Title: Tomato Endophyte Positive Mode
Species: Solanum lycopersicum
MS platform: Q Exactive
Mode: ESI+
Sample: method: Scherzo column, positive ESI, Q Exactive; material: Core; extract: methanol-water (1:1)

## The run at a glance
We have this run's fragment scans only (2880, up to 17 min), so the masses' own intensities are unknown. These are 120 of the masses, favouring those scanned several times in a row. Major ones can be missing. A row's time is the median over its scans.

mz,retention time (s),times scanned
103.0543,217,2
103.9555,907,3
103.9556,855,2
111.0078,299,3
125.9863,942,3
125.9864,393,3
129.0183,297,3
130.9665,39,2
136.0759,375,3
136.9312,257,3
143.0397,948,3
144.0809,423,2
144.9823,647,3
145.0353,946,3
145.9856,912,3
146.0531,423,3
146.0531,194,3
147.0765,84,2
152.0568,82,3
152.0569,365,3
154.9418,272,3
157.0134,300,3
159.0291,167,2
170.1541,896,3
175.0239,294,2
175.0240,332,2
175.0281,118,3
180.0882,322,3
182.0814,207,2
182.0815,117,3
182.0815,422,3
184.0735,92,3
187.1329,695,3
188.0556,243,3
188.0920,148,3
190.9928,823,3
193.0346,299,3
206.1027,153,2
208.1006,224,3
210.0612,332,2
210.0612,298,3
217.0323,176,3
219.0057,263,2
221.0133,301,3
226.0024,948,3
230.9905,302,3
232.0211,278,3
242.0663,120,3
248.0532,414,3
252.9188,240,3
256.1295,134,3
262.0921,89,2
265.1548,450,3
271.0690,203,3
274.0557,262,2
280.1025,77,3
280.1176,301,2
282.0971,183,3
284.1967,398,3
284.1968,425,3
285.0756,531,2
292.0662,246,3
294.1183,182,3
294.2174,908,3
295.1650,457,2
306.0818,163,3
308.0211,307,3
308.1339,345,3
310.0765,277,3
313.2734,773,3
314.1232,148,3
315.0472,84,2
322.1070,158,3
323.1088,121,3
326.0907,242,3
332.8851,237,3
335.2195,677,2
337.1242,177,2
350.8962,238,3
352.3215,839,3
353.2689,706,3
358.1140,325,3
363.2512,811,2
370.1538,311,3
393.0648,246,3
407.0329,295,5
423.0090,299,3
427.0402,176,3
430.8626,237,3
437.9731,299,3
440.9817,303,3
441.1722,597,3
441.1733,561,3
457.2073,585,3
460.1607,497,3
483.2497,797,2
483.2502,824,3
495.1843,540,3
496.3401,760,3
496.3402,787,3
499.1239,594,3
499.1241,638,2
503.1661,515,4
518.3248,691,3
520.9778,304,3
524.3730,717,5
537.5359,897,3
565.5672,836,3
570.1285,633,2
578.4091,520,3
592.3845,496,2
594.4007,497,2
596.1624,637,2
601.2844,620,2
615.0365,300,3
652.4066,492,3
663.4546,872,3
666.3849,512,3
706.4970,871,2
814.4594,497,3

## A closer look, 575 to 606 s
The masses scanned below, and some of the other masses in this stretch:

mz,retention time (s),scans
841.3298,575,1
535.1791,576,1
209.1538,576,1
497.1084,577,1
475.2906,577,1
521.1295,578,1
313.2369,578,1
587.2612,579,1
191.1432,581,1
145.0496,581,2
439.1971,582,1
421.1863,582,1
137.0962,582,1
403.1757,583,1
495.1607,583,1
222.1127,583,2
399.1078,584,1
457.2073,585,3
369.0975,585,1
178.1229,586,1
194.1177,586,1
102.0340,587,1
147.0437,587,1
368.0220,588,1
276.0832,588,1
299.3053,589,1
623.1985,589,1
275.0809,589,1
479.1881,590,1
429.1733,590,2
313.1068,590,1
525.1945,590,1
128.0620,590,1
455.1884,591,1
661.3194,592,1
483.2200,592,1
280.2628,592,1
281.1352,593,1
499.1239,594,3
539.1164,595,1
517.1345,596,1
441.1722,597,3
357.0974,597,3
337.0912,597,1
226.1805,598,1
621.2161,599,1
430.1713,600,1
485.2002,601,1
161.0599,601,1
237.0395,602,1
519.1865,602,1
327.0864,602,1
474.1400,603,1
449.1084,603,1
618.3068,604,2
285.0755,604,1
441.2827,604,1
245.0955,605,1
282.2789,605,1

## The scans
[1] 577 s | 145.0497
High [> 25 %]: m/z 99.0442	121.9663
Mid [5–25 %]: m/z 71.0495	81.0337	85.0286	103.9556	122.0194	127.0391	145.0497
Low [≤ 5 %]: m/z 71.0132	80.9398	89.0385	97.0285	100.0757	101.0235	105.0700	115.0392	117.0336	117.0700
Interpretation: Ion formula C6H9O4+; adduct and structure open. (p = 1.00).
Assigned peaks: 71.0495 C4H7O+ (loss of C2H2O3); 81.0337 C5H5O+ (loss of CH2O2 + H2O); 85.0286 C4H5O2+ (loss of C2H4O2); 99.0442 C5H7O2+ (loss of CH2O2); 127.0391 C6H7O3+ (loss of H2O); 145.0497 precursor

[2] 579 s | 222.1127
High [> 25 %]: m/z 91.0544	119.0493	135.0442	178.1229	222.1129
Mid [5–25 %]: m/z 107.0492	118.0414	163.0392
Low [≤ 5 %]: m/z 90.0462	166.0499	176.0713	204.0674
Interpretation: Ion formula C12H16NO3+; adduct and structure open. (p = 1.00).
Assigned peaks: 91.0544 C7H7+; 107.0492 C7H7O+; 118.0414 C8H6O+•; 119.0493 C8H7O+; 135.0442 C8H7O2+ (loss of C4H9NO); 163.0392 C9H7O3+ (loss of C3H9N); 166.0499 C8H8NO3+ (loss of C4H8); 178.1229 C11H16NO+ (loss of CO2); 222.1129 precursor

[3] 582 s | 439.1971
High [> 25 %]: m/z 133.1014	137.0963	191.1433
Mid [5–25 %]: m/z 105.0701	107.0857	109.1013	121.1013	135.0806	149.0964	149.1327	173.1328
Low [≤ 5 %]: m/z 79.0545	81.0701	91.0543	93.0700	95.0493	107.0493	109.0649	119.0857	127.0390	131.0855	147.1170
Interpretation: Ion formula C22H31O9+; adduct and structure open. (p = 0.94).
Assigned peaks: 105.0701 C8H9+; 107.0857 C8H11+; 109.1013 C8H13+; 121.1013 C9H13+; 133.1014 C10H13+; 135.0806 C9H11O+; 137.0963 C9H13O+; 149.0964 C10H13O+; 149.1327 C11H17+; 173.1328 C13H17+; 191.1433 C13H19O+

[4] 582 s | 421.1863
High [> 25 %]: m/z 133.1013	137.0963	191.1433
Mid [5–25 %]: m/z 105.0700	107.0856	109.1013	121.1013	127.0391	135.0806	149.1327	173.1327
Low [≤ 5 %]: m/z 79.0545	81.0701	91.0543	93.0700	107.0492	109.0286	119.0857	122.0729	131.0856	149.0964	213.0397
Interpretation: Ion formula C22H29O8+; adduct and structure open. (p = 0.93).
Assigned peaks: 81.0701 C6H9+; 105.0700 C8H9+; 107.0492 C7H7O+; 107.0856 C8H11+; 109.0286 C6H5O2+; 109.1013 C8H13+; 121.1013 C9H13+; 127.0391 C6H7O3+; 133.1013 C10H13+; 135.0806 C9H11O+; 137.0963 C9H13O+; 149.1327 C11H17+; 173.1327 C13H17+; 191.1433 C13H19O+

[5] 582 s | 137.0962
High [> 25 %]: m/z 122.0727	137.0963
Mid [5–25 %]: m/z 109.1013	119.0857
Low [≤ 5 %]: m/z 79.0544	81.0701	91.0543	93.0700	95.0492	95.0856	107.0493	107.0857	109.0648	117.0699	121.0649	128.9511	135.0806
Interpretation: Ion formula C9H13O+; adduct and structure open. (p = 1.00).
Assigned peaks: 81.0701 C6H9+ (loss of C3H4O); 91.0543 C7H7+ (loss of C2H6O); 95.0492 C6H7O+ (loss of C3H6); 95.0856 C7H11+ (loss of C2H2O); 107.0493 C7H7O+ (loss of C2H6); 109.1013 C8H13+ (loss of CO); 119.0857 C9H11+ (loss of H2O); 121.0649 C8H9O+ (loss of CH4); 122.0727 C8H10O+•; 137.0963 precursor

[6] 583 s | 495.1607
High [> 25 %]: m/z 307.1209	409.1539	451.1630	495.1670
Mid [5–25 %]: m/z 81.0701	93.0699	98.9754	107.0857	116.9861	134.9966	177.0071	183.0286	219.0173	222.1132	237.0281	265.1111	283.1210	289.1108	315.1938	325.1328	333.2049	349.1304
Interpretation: Fragments with one fitting formula: 107.0857 C8H11+, 93.0699 C7H9+, 81.0701 C6H9+.

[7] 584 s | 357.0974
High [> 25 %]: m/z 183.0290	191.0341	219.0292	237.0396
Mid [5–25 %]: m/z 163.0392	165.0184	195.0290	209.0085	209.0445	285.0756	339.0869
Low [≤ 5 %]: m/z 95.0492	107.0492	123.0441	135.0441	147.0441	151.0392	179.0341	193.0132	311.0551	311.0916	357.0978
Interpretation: Ion formula C19H17O7+; adduct and structure open. (p = 1.00).
Assigned peaks: 123.0441 C7H7O2+; 135.0441 C8H7O2+; 147.0441 C9H7O2+; 163.0392 C9H7O3+; 165.0184 C8H5O4+; 183.0290 C8H7O5+; 191.0341 C10H7O4+; 195.0290 C9H7O5+; 209.0085 C9H5O6+; 209.0445 C10H9O5+; 219.0292 C11H7O5+; 237.0396 C11H9O6+; 285.0756 C16H13O5+ (loss of C3H4O2); 311.0551 C17H11O6+ (loss of C2H6O); 339.0869 C19H15O6+ (loss of H2O); 357.0978 precursor

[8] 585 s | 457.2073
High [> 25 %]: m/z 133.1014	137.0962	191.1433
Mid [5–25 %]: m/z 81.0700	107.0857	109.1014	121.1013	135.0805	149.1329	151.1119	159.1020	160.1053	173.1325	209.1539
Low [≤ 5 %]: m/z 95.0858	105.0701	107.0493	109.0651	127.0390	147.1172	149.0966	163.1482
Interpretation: Ion C22H33O10+, likely [M+H]+ of C22H32O10; structure open. (p = 0.97). Class: Fatty Acyls.
Assigned peaks: 81.0700 C6H9+; 95.0858 C7H11+; 107.0493 C7H7O+; 107.0857 C8H11+; 109.1014 C8H13+; 121.1013 C9H13+; 127.0390 C6H7O3+; 133.1014 C10H13+; 135.0805 C9H11O+; 137.0962 C9H13O+; 149.1329 C11H17+; 151.1119 C10H15O+; 159.1020 C8H15O3+; 163.1482 C12H19+; 173.1325 C13H17+; 191.1433 C13H19O+; 209.1539 C13H21O2+
Possible structures for C22H32O10 [M+H]+ (probability): CC1=CC(=O)CC(C)(C)C1C=CC(C)OC1OC(COC(=O)CC(=O)O)C(O)C(O)C1O (in silico): 0.19; other: 0.81

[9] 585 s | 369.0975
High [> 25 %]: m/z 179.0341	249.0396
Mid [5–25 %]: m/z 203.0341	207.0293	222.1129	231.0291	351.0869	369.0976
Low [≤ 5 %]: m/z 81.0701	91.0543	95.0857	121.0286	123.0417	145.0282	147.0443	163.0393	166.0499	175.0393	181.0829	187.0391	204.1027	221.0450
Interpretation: Ion C20H17O7+, likely [M+H]+ of C20H16O7; structure open. (p = 0.84).
Assigned peaks: 179.0341 C9H7O4+; 203.0341 C11H7O4+; 207.0293 C10H7O5+; 231.0291 C12H7O5+; 249.0396 C12H9O6+; 351.0869 C20H15O6+ (loss of H2O); 369.0976 precursor

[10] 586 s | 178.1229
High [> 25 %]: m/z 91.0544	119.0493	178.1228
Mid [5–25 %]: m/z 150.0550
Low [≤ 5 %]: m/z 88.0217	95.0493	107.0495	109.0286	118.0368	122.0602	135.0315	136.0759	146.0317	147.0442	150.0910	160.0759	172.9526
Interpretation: Ion formula C11H16NO+; adduct and structure open. (p = 1.00).
Assigned peaks: 91.0544 C7H7+ (loss of C4H9NO); 107.0495 C7H7O+ (loss of C4H9N); 119.0493 C8H7O+ (loss of C3H9N); 122.0602 C7H8NO+ (loss of C4H8); 178.1228 precursor

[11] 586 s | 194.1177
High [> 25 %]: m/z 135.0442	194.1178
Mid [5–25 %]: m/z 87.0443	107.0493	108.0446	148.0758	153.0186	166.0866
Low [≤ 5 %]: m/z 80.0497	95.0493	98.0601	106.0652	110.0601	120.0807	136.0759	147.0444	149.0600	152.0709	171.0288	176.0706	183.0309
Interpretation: Ion formula C11H16NO2+; adduct and structure open. (p = 0.99).
Assigned peaks: 87.0443 C4H7O2+; 107.0493 C7H7O+ (loss of C4H9NO); 108.0446 C6H6NO+ (loss of C5H10O); 135.0442 C8H7O2+ (loss of C3H9N); 136.0759 C8H10NO+ (loss of C3H6O); 148.0758 C9H10NO+ (loss of C2H6O); 166.0866 C9H12NO2+ (loss of C2H4); 194.1178 precursor

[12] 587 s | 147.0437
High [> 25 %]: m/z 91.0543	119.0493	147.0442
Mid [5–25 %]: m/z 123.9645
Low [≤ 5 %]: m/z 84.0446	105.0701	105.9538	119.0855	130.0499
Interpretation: Ion formula C9H7O2+; adduct and structure open. (p = 1.00).
Assigned peaks: 91.0543 C7H7+ (loss of C2O2); 119.0493 C8H7O+ (loss of CO); 147.0442 precursor

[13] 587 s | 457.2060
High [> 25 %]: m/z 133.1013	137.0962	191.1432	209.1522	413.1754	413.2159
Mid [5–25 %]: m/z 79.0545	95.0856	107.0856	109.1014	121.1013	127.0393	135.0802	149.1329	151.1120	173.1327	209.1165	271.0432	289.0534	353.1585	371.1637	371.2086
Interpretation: Losses from the precursor: CO2 to 413.2159, C12H20O10 to 133.1013. Fragments with one fitting formula: 173.1327 C13H17+, 151.1120 C10H15O+, 149.1329 C11H17+, 137.0962 C9H13O+, 133.1013 C10H13+, 127.0393 C6H7O3+, 121.1013 C9H13+, 109.1014 C8H13+, 107.0856 C8H11+, 95.0856 C7H11+, 79.0545 C6H7+.

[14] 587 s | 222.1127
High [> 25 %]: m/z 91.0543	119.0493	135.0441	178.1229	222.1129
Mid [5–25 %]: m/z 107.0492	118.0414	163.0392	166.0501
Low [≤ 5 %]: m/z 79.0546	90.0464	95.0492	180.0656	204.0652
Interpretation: Ion formula C12H16NO3+; adduct and structure open. (p = 1.00).
Assigned peaks: 91.0543 C7H7+; 107.0492 C7H7O+; 118.0414 C8H6O+•; 119.0493 C8H7O+; 135.0441 C8H7O2+ (loss of C4H9NO); 163.0392 C9H7O3+ (loss of C3H9N); 166.0501 C8H8NO3+ (loss of C4H8); 178.1229 C11H16NO+ (loss of CO2); 222.1129 precursor

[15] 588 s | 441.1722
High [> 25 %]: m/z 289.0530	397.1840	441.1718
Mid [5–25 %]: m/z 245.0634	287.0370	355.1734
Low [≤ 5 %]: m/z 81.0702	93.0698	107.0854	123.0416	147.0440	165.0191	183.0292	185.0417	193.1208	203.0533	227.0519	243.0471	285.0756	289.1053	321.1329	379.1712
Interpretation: Ion C19H30NaO10+, likely [M+Na]+ of C19H30O10; structure open. (p = 0.95).
Assigned peaks: 165.0191 C8H5O4+; 183.0292 C8H7O5+; 193.1208 C10H18NaO2+; 203.0533 C6H12NaO6+; 245.0634 C8H14NaO7+; 287.0370 C9H12NaO9+; 289.0530 C9H14NaO9+; 355.1734 C16H28NaO7+ (loss of C3H2O3); 397.1840 C18H30NaO8+ (loss of CO2); 441.1718 precursor
Possible structures for C19H30O10 [M+Na]+ (probability): CC(C)C1=CC(OC2OC(COC(=O)CC(=O)O)C(O)C(O)C2O)C(C)(O)CC1: 0.12; C=CC(C)(O)CCC=C(C)COC1OC(COC(=O)CC(=O)O)C(O)C(O)C1O (in silico): 0.08; other: 0.80

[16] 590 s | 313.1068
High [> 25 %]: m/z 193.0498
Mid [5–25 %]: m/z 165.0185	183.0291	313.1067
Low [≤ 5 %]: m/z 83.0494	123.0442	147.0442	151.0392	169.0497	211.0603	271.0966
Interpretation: Ion formula probably C18H17O5+. (p = 0.72).
Assigned peaks: 165.0185 C8H5O4+; 183.0291 C8H7O5+; 193.0498 C10H9O4+; 313.1067 precursor

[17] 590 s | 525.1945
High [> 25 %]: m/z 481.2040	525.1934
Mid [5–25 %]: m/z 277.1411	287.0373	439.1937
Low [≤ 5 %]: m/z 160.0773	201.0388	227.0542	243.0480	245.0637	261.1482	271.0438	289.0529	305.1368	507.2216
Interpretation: Ion C23H34NaO12+, likely [M+Na]+ of C23H34O12; structure open. (p = 0.98).
Assigned peaks: 243.0480 C8H12NaO7+; 277.1411 C14H22NaO4+; 287.0373 C9H12NaO9+; 289.0529 C9H14NaO9+; 439.1937 C20H32NaO9+ (loss of C3H2O3); 481.2040 C22H34NaO10+ (loss of CO2); 525.1934 precursor
Possible structures for C23H34O12 [M+Na]+ (probability): CCC=CCC=CCC(=O)C(CCCC(=O)O)OC1OC(COC(=O)CC(=O)O)C(O)C(O)C1O: 0.41; other: 0.59

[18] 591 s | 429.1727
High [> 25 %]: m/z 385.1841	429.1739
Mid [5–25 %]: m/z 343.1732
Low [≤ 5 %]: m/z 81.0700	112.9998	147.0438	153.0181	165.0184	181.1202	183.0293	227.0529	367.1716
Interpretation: Ion C18H30NaO10+, likely [M+Na]+ of C18H30O10; structure open. (p = 0.95).
Assigned peaks: 227.0529 C8H12NaO6+; 343.1732 C15H28NaO7+ (loss of C3H2O3); 385.1841 C17H30NaO8+ (loss of CO2); 429.1739 precursor

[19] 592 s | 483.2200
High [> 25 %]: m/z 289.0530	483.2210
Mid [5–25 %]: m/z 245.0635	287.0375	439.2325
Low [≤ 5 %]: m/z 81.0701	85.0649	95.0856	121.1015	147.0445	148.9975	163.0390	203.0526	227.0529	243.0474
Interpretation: Ion C22H36NaO10+, likely [M+Na]+ of C22H36O10; structure open. (p = 0.95).
Assigned peaks: 147.0445 C9H7O2+; 245.0635 C8H14NaO7+; 287.0375 C9H12NaO9+; 289.0530 C9H14NaO9+; 439.2325 C21H36NaO8+ (loss of CO2); 483.2210 precursor

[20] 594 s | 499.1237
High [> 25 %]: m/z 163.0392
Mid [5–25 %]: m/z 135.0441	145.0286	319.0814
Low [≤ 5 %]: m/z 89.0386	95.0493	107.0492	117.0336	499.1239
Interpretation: Putatively Isochlorogenic acid A (C25H24O12, [M+H-H2O]+): O=C(C=Cc1ccc(O)c(O)c1)OC1CC(O)(C(=O)O)CC(OC(=O)C=Cc2ccc(O)c(O)c2)C1O Could also be Cynarin (O=C(C=Cc1ccc(O)c(O)c1)OC1CC(OC(=O)C=Cc2ccc(O)c(O)c2)(C(=O)O)CC(O)C1O).
Assigned peaks: 89.0386 C7H5+; 95.0493 C6H7O+; 117.0336 C8H5O+; 135.0441 C8H7O2+; 145.0286 C9H5O2+; 163.0392 C9H7O3+; 319.0814 C16H15O7+; 499.1239 precursor

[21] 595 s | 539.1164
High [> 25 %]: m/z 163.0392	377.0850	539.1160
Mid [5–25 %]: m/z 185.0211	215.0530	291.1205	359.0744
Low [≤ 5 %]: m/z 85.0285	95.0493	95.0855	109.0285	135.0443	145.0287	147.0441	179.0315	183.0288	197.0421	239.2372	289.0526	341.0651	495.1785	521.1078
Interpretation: [M+Na]+ of C25H24O12. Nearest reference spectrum Isochlorogenic acid A, O=C(C=Cc1ccc(O)c(O)c1)OC1CC(O)(C(=O)O)CC(OC(=O)C=Cc2ccc(O)c(O)c2)C1O; the fit is partial, so an isomer is as likely. Could also be 3,4-di-O-caffeoylquinic acid (O=C(C=Cc1ccc(O)c(O)c1)OC1CC(O)(C(=O)O)CC(O)C1OC(=O)C=Cc1ccc(O)c(O)c1).
Assigned peaks: 163.0392 C9H7O3+; 179.0315 C7H8NaO4+; 185.0211 C9H6NaO3+; 197.0421 C7H10NaO5+; 215.0530 C7H12NaO6+; 359.0744 C16H16NaO8+; 377.0850 C16H18NaO9+; 521.1078 C25H22NaO11+ (loss of H2O); 539.1160 precursor

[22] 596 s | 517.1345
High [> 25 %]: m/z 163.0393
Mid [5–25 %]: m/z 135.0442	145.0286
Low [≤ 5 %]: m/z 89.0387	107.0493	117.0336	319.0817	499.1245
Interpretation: Appears at about the same time as scan 21, and together they fit one molecule, C25H24O12, as [M+Na]+ there and [M+H]+ here. [M+H]+ of C25H24O12: Isochlorogenic acid A, O=C(C=Cc1ccc(O)c(O)c1)OC1CC(O)(C(=O)O)CC(OC(=O)C=Cc2ccc(O)c(O)c2)C1O, or an isomer much like it. (p = 0.95). Class: Organooxygen compounds.
Assigned peaks: 117.0336 C8H5O+; 135.0442 C8H7O2+; 145.0286 C9H5O2+; 163.0393 C9H7O3+
Possible structures for C25H24O12 [M+H]+ (probability): Isochlorogenic acid A, O=C(C=Cc1ccc(O)c(O)c1)OC1CC(O)(C(=O)O)CC(OC(=O)C=Cc2ccc(O)c(O)c2)C1O: 0.42; 3,4-di-O-caffeoylquinic acid, O=C(C=Cc1ccc(O)c(O)c1)OC1CC(O)(C(=O)O)CC(O)C1OC(=O)C=Cc1ccc(O)c(O)c1: 0.17; Cynarin, O=C(C=Cc1ccc(O)c(O)c1)OC1CC(OC(=O)C=Cc2ccc(O)c(O)c2)(C(=O)O)CC(O)C1O: 0.13; 1,4-Dicaffeoylquinic acid, O=C(C=Cc1ccc(O)c(O)c1)OC1C(O)CC(OC(=O)C=Cc2ccc(O)c(O)c2)(C(=O)O)CC1O: 0.06; other: 0.22

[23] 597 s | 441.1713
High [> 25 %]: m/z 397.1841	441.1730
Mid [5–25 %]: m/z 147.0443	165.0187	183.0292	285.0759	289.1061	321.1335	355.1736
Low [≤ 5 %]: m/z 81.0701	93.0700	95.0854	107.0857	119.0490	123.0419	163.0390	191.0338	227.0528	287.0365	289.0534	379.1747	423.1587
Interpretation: Ion formula probably C19H30NaO10+. A better scan would help confirm this. (p = 0.73).
Assigned peaks: 81.0701 C6H9+; 93.0700 C7H9+; 95.0854 C7H11+; 107.0857 C8H11+; 119.0490 C8H7O+; 123.0419 C5H8NaO2+; 147.0443 C9H7O2+; 163.0390 C9H7O3+; 165.0187 C8H5O4+; 183.0292 C8H7O5+; 191.0338 C10H7O4+; 227.0528 C8H12NaO6+; 285.0759 C16H13O5+; 287.0365 C9H12NaO9+; 289.0534 C9H14NaO9+; 321.1335 C17H21O6+; 355.1736 C16H28NaO7+ (loss of C3H2O3); 379.1747 C18H28NaO7+ (loss of CH2O3); 397.1841 C18H30NaO8+ (loss of CO2); 441.1730 precursor
Possible structures for C19H30O10 [M+Na]+ (probability): CC(C)C1=CC(OC2OC(COC(=O)CC(=O)O)C(O)C(O)C2O)C(C)(O)CC1: 0.11; C=CC(C)(O)CCC=C(C)COC1OC(COC(=O)CC(=O)O)C(O)C(O)C1O (in silico): 0.03; other: 0.86

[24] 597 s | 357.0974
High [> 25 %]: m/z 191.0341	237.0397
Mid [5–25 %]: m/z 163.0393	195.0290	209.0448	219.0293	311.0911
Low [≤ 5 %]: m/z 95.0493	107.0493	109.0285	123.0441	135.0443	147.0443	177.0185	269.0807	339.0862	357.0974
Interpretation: Ion formula C19H17O7+; adduct and structure open. (p = 1.00).
Assigned peaks: 163.0393 C9H7O3+; 191.0341 C10H7O4+; 195.0290 C9H7O5+; 209.0448 C10H9O5+; 219.0293 C11H7O5+; 237.0397 C11H9O6+; 311.0911 C18H15O5+ (loss of CH2O2); 357.0974 precursor

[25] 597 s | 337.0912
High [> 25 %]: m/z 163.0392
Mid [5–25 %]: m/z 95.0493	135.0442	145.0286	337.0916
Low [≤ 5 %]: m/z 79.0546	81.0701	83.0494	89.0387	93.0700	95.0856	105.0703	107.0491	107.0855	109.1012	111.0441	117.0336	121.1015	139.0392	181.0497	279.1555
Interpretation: Ion C16H17O8+, likely [M+H]+ of C16H16O8; structure open. (p = 0.79). Class: Cinnamic acids and derivatives.
Assigned peaks: 95.0493 C6H7O+; 135.0442 C8H7O2+; 145.0286 C9H5O2+; 163.0392 C9H7O3+; 337.0916 precursor
Possible structures for C16H16O8 [M+H]+ (probability): Dactylifric acid, O=C(C=Cc1ccc(O)c(O)c1)OC1C=C(C(=O)O)CC(O)C1O: 0.14; 3-Caffeoylquinic acid lactone, O=C(C=Cc1ccc(O)c(O)c1)OC1CC2(O)CC(OC2=O)C1O: 0.09; 4-o-caffeoylshikimic acid, O=C(C=Cc1ccc(O)c(O)c1)OC1C(O)C=C(C(=O)O)CC1O: 0.07; O=C(C=Cc1ccc(O)c(O)c1)OC12CC(O)C(O)C(C1)OC2=O: 0.05; other: 0.65

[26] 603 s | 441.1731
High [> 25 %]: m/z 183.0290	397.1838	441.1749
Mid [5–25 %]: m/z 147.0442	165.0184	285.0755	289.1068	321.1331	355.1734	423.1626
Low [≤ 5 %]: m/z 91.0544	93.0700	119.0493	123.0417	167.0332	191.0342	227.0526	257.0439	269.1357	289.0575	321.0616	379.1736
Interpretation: Ion C19H30NaO10+, likely [M+Na]+ of C19H30O10; structure open. A better scan would help confirm this. (p = 0.89).
Assigned peaks: 93.0700 C7H9+; 147.0442 C9H7O2+; 165.0184 C8H5O4+; 183.0290 C8H7O5+; 191.0342 C10H7O4+; 227.0526 C8H12NaO6+; 269.1357 C12H22NaO5+; 285.0755 C16H13O5+; 289.1068 C16H17O5+; 321.1331 C17H21O6+; 355.1734 C16H28NaO7+ (loss of C3H2O3); 379.1736 C18H28NaO7+ (loss of CH2O3); 397.1838 C18H30NaO8+ (loss of CO2); 423.1626 C19H28NaO9+ (loss of H2O); 441.1749 precursor

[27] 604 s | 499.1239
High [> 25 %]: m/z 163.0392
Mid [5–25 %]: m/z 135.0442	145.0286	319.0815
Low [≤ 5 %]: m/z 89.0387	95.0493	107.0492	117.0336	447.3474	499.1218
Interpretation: [M+H-H2O]+, C25H24O12, O=C(C=Cc1ccc(O)c(O)c1)OC1CC(O)(C(=O)O)CC(OC(=O)C=Cc2ccc(O)c(O)c2)C1O, Isochlorogenic acid A [level 2] Could also be Cynarin (O=C(C=Cc1ccc(O)c(O)c1)OC1CC(OC(=O)C=Cc2ccc(O)c(O)c2)(C(=O)O)CC(O)C1O). Class: Organic oxygen compounds > Organooxygen compounds.
Assigned peaks: 89.0387 C7H5+; 95.0493 C6H7O+; 117.0336 C8H5O+; 135.0442 C8H7O2+; 145.0286 C9H5O2+; 163.0392 C9H7O3+; 319.0815 C16H15O7+; 499.1218 precursor

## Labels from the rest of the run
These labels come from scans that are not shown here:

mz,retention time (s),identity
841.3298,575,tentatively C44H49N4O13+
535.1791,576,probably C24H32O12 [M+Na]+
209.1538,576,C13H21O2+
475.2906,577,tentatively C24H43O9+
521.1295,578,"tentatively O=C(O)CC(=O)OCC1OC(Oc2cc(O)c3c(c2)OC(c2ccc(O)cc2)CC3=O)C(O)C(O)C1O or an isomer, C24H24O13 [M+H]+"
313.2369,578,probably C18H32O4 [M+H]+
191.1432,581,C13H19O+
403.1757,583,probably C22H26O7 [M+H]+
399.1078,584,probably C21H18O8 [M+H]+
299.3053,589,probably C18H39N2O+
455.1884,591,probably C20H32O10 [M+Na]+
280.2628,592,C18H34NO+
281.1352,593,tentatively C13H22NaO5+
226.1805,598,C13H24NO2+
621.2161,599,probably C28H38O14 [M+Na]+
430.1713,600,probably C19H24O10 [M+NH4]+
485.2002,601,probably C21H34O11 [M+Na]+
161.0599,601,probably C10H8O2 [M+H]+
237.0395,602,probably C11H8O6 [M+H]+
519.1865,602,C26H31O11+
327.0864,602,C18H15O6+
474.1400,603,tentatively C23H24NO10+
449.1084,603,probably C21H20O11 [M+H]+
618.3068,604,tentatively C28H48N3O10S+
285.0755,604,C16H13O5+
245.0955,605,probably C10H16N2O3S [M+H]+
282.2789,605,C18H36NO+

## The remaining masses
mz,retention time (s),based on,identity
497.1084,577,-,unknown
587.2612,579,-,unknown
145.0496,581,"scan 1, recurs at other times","C6H9O4+ (perhaps background, or a peak's tail)"
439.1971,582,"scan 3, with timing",probably [M+H-H2O]+ of the molecule that gives 457.2073 (C22H32O10)
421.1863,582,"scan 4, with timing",probably [M+H-2H2O]+ of the molecule that gives 457.2073 (C22H32O10)
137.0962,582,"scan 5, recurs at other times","C9H13O+ (perhaps background, or a peak's tail)"
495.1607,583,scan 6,unknown
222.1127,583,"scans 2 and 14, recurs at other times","C12H16NO3+ (perhaps background, or a peak's tail)"
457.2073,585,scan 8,probably C22H32O10 [M+H]+
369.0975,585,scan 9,probably C20H16O7 [M+H]+
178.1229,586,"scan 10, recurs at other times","C11H16NO+ (perhaps background, or a peak's tail)"
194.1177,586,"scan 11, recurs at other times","C11H16NO2+ (perhaps background, or a peak's tail)"
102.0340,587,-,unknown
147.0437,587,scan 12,C9H7O2+
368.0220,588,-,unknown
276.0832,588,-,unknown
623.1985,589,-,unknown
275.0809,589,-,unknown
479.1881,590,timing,probably [M+Na]+ of the molecule that gives 457.2073 (C22H32O10)
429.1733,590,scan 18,probably C18H30O10 [M+Na]+
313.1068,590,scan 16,tentatively C18H17O5+
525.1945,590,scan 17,probably C23H34O12 [M+Na]+
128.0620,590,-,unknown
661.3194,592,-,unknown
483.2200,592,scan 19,probably C22H36O10 [M+Na]+
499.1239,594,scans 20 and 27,"putatively Isochlorogenic acid A or an isomer, C25H24O12 [M+H-H2O]+"
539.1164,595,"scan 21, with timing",probably [M+Na]+ of the molecule that gives 517.1345 (Isochlorogenic acid A or an isomer)
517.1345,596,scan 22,"Isochlorogenic acid A or an isomer, C25H24O12 [M+H]+"
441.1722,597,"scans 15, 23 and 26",probably C19H30O10 [M+Na]+
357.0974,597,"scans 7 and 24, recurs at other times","C19H17O7+ (perhaps background, or a peak's tail)"
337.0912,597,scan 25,probably C16H16O8 [M+H]+
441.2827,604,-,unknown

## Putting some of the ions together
- At 585 s, 4 masses probably come from one molecule, C22H32O10: 457.2073 [M+H]+, 479.1881 [M+Na]+, 439.1971 [M+H-H2O]+ and 421.1863 [M+H-2H2O]+.
- At 596 s, 2 masses probably come from one molecule, Isochlorogenic acid A or an isomer (C25H24O12): 517.1345 [M+H]+ and 539.1164 [M+Na]+.